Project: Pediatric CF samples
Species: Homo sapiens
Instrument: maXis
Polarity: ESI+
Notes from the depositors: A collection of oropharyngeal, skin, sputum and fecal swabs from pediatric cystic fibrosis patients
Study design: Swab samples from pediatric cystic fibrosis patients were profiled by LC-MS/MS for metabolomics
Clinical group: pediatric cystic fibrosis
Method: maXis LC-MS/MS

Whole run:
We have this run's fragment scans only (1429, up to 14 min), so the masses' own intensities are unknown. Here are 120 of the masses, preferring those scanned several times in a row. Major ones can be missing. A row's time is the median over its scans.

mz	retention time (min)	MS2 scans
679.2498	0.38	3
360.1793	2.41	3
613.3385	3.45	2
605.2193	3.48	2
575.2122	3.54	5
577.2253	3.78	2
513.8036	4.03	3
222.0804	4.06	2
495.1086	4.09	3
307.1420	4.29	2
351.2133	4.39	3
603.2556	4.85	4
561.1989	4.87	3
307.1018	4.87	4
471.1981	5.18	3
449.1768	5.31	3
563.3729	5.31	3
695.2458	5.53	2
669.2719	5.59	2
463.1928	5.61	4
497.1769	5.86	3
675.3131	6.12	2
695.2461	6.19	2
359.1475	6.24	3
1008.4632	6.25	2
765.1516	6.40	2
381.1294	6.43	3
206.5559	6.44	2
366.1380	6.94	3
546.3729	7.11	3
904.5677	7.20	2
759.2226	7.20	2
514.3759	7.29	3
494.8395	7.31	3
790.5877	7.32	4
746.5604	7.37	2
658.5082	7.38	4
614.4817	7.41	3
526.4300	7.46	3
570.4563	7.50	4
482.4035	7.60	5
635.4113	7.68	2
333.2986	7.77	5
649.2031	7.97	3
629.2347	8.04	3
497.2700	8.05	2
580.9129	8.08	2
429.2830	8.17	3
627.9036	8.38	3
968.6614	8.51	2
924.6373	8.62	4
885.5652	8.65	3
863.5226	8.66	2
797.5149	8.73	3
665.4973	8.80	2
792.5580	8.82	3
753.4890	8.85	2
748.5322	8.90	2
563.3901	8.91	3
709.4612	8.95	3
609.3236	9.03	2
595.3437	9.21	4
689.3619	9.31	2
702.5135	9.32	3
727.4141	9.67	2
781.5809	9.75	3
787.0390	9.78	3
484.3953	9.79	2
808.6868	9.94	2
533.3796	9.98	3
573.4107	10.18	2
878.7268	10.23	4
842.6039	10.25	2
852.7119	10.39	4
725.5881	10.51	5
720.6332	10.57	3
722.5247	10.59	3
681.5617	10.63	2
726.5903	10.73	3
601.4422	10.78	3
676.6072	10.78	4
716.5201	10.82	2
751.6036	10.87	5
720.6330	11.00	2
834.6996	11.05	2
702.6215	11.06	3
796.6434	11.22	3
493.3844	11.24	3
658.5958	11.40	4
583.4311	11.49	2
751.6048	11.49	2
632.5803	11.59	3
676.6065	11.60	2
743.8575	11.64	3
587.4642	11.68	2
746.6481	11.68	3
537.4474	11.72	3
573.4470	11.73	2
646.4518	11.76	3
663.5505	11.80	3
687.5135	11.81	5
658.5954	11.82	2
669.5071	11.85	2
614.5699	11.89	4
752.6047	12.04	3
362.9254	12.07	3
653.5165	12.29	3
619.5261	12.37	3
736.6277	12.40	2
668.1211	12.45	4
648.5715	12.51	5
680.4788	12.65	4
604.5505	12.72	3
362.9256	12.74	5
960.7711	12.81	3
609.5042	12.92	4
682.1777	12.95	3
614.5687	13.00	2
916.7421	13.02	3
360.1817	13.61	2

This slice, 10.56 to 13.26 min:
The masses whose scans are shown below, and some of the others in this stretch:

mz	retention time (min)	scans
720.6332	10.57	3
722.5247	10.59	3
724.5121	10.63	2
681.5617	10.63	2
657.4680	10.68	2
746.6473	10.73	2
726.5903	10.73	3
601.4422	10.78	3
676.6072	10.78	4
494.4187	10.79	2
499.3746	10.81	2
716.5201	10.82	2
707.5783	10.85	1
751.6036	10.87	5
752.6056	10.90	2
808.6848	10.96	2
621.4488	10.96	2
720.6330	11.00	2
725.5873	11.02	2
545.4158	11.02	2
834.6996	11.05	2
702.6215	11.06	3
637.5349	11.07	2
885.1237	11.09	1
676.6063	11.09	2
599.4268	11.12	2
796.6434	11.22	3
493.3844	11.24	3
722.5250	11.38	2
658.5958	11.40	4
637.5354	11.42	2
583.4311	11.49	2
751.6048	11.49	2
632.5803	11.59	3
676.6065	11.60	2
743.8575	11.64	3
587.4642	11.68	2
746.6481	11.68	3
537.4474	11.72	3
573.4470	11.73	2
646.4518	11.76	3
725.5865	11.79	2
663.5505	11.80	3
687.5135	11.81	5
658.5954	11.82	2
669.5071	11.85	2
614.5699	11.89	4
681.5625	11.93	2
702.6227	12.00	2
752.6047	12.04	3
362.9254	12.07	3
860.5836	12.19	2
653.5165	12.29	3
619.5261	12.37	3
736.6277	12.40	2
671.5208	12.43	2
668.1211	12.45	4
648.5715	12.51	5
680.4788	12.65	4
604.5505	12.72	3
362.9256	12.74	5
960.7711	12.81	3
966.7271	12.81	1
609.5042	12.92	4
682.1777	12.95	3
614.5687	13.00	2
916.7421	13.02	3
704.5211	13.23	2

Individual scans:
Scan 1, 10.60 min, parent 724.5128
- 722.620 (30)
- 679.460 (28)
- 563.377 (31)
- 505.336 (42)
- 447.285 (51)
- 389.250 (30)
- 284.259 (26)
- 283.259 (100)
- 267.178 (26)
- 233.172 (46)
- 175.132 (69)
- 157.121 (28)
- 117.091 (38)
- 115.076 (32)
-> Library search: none. No formula scored well. Low-mass fragments fit 117.091 C6H13O2+, 115.076 C6H11O2+.

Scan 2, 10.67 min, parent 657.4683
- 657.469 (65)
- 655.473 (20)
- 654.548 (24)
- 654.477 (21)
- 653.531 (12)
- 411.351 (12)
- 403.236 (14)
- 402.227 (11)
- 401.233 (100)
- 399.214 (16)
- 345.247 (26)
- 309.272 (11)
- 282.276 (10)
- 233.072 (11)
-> Best ion formula, uncertain: C40H65O7+. A better scan would help confirm this.

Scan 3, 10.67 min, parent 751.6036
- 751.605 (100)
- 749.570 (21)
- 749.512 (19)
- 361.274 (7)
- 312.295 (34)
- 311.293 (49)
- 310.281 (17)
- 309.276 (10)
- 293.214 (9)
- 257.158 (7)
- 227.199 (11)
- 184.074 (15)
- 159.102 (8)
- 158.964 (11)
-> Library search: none. No formula scored well. Low-mass fragments fit 159.102 C8H15O3+.

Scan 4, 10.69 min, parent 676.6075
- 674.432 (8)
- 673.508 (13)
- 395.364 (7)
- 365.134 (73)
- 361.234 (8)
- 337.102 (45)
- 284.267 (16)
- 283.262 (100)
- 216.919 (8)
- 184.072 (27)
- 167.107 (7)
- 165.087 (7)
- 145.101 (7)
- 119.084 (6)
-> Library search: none. No formula scored well. Low-mass fragments fit 167.107 C10H15O2+, 145.101 C11H13+.

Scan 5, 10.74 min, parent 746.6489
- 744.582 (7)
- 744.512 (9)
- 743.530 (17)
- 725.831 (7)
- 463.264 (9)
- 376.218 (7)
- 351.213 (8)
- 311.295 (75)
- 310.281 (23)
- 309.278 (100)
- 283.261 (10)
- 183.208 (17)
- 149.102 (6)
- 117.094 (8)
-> Best ion formula, uncertain: C43H88NO8+. Another ion of the same compound would help confirm this.
Assigned peaks:
283.261: C18H35O2+
309.278: C20H37O2+
311.295: C20H39O2+

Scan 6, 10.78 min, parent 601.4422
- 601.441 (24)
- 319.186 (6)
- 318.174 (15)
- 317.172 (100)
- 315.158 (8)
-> Best ion formula, uncertain: C37H61O6+. A better scan would help confirm this.

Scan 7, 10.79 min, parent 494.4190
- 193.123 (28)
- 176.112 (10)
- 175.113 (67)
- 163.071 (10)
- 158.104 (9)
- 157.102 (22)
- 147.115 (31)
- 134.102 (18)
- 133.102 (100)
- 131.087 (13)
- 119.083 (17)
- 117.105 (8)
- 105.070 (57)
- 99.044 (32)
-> Best ion formula, uncertain: C30H56NO4+. Another ion of the same compound would help confirm this.

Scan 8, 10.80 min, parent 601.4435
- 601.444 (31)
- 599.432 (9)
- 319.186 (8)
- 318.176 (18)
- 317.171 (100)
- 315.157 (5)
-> Best ion formula, uncertain: C37H61O6+. A better scan would help confirm this. Some main peaks are unassigned, so the spectrum may be mixed.

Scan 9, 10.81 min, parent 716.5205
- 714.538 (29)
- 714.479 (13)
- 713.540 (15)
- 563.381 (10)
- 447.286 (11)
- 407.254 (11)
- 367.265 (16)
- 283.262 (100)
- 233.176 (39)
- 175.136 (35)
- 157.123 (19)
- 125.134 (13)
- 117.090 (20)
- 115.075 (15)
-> Best ion formula, uncertain: C39H75NO8P+. Class: Glycerophospholipids.
Assigned peaks:
115.075: C6H11O2+
117.090: C6H13O2+
175.136: C12H17N+•
233.176: C15H23NO+•
283.262: C18H35O2+
407.254: C20H40O6P+
447.286: C23H44O6P+

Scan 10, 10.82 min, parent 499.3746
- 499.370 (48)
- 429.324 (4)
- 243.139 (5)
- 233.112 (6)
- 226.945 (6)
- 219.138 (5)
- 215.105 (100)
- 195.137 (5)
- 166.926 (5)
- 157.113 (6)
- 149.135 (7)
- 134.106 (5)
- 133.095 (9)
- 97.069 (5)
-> Best ion formula, uncertain: C30H52NaO4+. A better scan would help confirm this.
Assigned peaks:
195.137: C12H19O2+
215.105: C14H15O2+
219.138: C14H19O2+
499.370: precursor

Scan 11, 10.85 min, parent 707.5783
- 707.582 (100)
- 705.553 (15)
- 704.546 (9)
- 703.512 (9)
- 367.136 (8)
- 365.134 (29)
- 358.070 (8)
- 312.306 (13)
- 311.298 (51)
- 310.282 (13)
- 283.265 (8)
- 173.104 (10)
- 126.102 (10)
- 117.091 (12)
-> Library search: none. No formula scored well. Low-mass fragments fit 126.102 C6H12N3+, 117.091 C6H13O2+.

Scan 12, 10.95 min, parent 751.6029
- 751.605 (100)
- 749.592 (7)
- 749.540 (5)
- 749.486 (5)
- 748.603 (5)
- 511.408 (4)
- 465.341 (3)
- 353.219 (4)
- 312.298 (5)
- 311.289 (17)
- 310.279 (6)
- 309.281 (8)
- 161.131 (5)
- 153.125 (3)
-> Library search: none. No formula scored well. Low-mass fragments fit 161.131 C12H17+.

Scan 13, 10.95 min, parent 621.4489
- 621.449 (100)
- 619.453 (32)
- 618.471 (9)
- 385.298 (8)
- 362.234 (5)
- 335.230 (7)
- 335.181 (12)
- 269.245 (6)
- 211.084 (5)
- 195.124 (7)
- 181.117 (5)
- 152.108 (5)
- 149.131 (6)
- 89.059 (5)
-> Best ion formula, uncertain: C38H62NaO5+. Another ion of the same compound would help confirm this.

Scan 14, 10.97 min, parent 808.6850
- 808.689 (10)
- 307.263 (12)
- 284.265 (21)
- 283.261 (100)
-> Likely CCCCCCCCCCCCCCCC(=O)OCCOCCOCCOCCOCCOCCOCCOCCOCCCCCCCCCCCCC or a close isomer (C45H90O10, [M+NH4]+).
Assigned peaks:
283.261: C18H35O2+
307.263: C20H35O2+
808.689: precursor

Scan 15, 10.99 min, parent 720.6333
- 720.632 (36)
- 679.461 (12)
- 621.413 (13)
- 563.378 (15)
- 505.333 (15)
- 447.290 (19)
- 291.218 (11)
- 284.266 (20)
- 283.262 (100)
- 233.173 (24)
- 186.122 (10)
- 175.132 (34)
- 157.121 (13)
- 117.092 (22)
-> [M+NH4]+ of C41H82O8; a weak lead is CCCCCCCCCCCCCCCC(=O)OCCOCCOCCOCCOCCOCCOCCCCCCCCCCCCC or something close to it. A better scan would help confirm this.
Assigned peaks:
175.132: C9H19O3+
233.173: C12H25O4+
283.262: C18H35O2+
291.218: C18H29NO2+•
720.632: precursor

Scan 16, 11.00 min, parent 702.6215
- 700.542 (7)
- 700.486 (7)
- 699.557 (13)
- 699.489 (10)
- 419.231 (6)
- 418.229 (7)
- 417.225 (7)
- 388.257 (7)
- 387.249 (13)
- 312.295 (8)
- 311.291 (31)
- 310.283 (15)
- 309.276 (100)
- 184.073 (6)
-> Best ion formula, uncertain: C41H84NO7+. Another ion of the same compound would help confirm this. Some main peaks are unassigned, so the spectrum may be mixed.

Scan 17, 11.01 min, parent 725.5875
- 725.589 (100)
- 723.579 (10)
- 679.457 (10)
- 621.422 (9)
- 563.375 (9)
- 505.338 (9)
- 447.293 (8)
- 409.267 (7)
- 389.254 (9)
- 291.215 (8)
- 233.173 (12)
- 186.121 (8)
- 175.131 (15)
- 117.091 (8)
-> Elutes with scan 15, and the two masses fit one molecule, C41H82O8, as [M+NH4]+ there and [M+Na]+ here. That would make the ion C41H82NaO8+.

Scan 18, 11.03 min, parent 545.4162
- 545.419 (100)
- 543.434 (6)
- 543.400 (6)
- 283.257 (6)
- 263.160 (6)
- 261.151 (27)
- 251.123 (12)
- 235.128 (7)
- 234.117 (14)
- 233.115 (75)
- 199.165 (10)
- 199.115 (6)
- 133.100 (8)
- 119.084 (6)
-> Likely formula C32H58O5 ([M+Na]+, ion C32H58NaO5+). A better scan would help confirm this.
Assigned peaks:
119.084: C9H11+
233.115: C14H17O3+
263.160: C14H24NaO3+
545.419: precursor

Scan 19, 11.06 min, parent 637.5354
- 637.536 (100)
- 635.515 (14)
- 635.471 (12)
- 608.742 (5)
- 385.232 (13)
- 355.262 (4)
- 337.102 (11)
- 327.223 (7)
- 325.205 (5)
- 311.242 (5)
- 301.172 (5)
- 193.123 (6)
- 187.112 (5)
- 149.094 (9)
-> Best ion formula, uncertain: C39H73O6+. A better scan would help confirm this.

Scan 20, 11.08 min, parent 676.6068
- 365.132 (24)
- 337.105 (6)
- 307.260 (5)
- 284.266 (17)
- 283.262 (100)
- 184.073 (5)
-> [M+NH4]+ of C39H78O7; a weak lead is CCCCCCCCCCCCCCCC(=O)OCCOCCOCCOCCOCCOCCCCCCCCCCCCC or something close to it.
Assigned peaks:
283.262: C18H35O2+

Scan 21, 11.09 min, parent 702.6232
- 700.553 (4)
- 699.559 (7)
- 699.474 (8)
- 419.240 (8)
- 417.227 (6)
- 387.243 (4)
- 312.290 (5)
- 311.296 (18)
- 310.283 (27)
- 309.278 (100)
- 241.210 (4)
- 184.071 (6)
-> Best ion formula, uncertain: C41H84NO7+.
Assigned peaks:
309.278: C20H37O2+

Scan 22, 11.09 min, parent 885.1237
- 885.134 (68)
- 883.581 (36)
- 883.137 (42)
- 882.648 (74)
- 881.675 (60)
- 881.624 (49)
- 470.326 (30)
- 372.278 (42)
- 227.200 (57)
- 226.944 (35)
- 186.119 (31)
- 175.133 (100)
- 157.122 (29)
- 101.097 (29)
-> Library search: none. No formula scored well. Low-mass fragments fit 157.122 C9H17O2+, 101.097 C6H13O+.

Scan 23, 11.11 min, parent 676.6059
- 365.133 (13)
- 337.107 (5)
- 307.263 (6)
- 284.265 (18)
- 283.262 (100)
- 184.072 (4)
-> Likely CCCCCCCCCCCCCCCC(=O)OCCOCCOCCOCCOCCOCCCCCCCCCCCCC or a close isomer (C39H78O7, [M+NH4]+).
Assigned peaks:
283.262: C18H35O2+
307.263: C20H35O2+

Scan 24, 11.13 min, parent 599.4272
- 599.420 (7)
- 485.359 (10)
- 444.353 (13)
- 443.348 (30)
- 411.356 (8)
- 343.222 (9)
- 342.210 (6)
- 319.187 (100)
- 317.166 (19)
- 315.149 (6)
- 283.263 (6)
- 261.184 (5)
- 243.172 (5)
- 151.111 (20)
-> Best ion formula, uncertain: C37H59O6+. A better scan would help confirm this.

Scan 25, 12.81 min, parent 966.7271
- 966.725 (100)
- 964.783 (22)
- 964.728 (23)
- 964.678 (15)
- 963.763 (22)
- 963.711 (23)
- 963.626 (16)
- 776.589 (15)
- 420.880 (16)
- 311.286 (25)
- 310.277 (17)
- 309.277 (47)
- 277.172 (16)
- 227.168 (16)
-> Best ion formula, uncertain: C59H101NO7P+.

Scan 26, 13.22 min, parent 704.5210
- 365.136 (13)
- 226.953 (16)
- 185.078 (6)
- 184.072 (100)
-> Fragments are those of a phosphatidylcholine. Mass fits PC 30:1, C38H74NO8P, as [M+H]+. Sum composition; the individual chains are not resolved.
Assigned peaks:
184.072: C5H15NO4P+

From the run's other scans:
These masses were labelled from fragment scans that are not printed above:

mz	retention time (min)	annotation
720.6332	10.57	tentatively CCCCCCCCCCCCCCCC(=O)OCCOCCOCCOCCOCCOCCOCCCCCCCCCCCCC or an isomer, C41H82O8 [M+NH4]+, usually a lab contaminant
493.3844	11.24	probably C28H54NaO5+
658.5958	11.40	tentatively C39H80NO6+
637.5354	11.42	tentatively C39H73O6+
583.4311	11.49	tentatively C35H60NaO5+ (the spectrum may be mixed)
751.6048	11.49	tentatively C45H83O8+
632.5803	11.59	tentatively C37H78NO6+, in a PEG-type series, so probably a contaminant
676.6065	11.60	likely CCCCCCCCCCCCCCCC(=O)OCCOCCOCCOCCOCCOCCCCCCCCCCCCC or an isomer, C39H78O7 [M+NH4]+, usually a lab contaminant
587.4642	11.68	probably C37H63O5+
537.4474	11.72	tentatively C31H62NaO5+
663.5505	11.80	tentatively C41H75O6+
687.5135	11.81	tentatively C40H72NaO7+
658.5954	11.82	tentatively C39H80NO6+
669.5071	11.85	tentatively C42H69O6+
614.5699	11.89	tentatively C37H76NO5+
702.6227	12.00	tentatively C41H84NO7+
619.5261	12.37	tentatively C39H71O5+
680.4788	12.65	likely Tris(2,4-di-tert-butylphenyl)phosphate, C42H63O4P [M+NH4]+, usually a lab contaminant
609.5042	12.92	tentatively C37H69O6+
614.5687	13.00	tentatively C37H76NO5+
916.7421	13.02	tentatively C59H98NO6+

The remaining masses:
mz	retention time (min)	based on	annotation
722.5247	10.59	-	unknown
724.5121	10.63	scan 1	unknown
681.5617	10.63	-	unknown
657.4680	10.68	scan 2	tentatively C40H65O7+
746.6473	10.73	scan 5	tentatively C43H88NO8+
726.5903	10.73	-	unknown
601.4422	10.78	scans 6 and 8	tentatively C37H61O6+
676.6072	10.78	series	probably an ethoxylated polymer, in a series 44.026 Da apart in neutral mass
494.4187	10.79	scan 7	tentatively C30H56NO4+
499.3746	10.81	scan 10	tentatively C30H52NaO4+
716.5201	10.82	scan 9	tentatively C39H75NO8P+
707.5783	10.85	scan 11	unknown
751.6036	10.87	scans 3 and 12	unknown
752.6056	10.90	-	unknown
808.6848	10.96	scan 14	likely CCCCCCCCCCCCCCCC(=O)OCCOCCOCCOCCOCCOCCOCCOCCOCCCCCCCCCCCCC or an isomer, C45H90O10 [M+NH4]+, usually a lab contaminant
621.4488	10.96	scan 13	tentatively C38H62NaO5+
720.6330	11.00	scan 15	tentatively CCCCCCCCCCCCCCCC(=O)OCCOCCOCCOCCOCCOCCOCCCCCCCCCCCCC or an isomer, C41H82O8 [M+NH4]+, usually a lab contaminant
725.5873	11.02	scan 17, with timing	probably [M+Na]+ of the molecule that gives 720.6330 (C41H82O8), usually a lab contaminant
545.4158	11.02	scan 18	probably C32H58O5 [M+Na]+
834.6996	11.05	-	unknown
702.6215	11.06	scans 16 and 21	tentatively C41H84NO7+ (the spectrum may be mixed)
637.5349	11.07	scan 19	tentatively C39H73O6+
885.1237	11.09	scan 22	unknown
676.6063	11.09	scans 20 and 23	likely CCCCCCCCCCCCCCCC(=O)OCCOCCOCCOCCOCCOCCCCCCCCCCCCC or an isomer, C39H78O7 [M+NH4]+, usually a lab contaminant
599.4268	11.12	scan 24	tentatively C37H59O6+
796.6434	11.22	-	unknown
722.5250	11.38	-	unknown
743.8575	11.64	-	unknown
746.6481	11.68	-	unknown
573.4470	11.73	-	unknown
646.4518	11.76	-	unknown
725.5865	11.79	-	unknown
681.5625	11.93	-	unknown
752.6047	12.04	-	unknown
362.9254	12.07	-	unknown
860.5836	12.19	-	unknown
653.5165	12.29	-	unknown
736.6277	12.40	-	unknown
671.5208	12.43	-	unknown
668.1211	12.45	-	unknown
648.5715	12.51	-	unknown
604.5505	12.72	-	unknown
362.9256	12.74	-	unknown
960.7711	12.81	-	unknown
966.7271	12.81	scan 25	tentatively C59H101NO7P+
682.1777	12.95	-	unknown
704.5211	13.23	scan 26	PC 30:1, C38H74NO8P [M+H]+

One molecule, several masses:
- At 11.00 min, 2 masses probably come from one molecule, tentatively CCCCCCCCCCCCCCCC(=O)OCCOCCOCCOCCOCCOCCOCCCCCCCCCCCCC or an isomer (C41H82O8), usually a lab contaminant: 720.6330 [M+NH4]+ and 725.5873 [M+Na]+.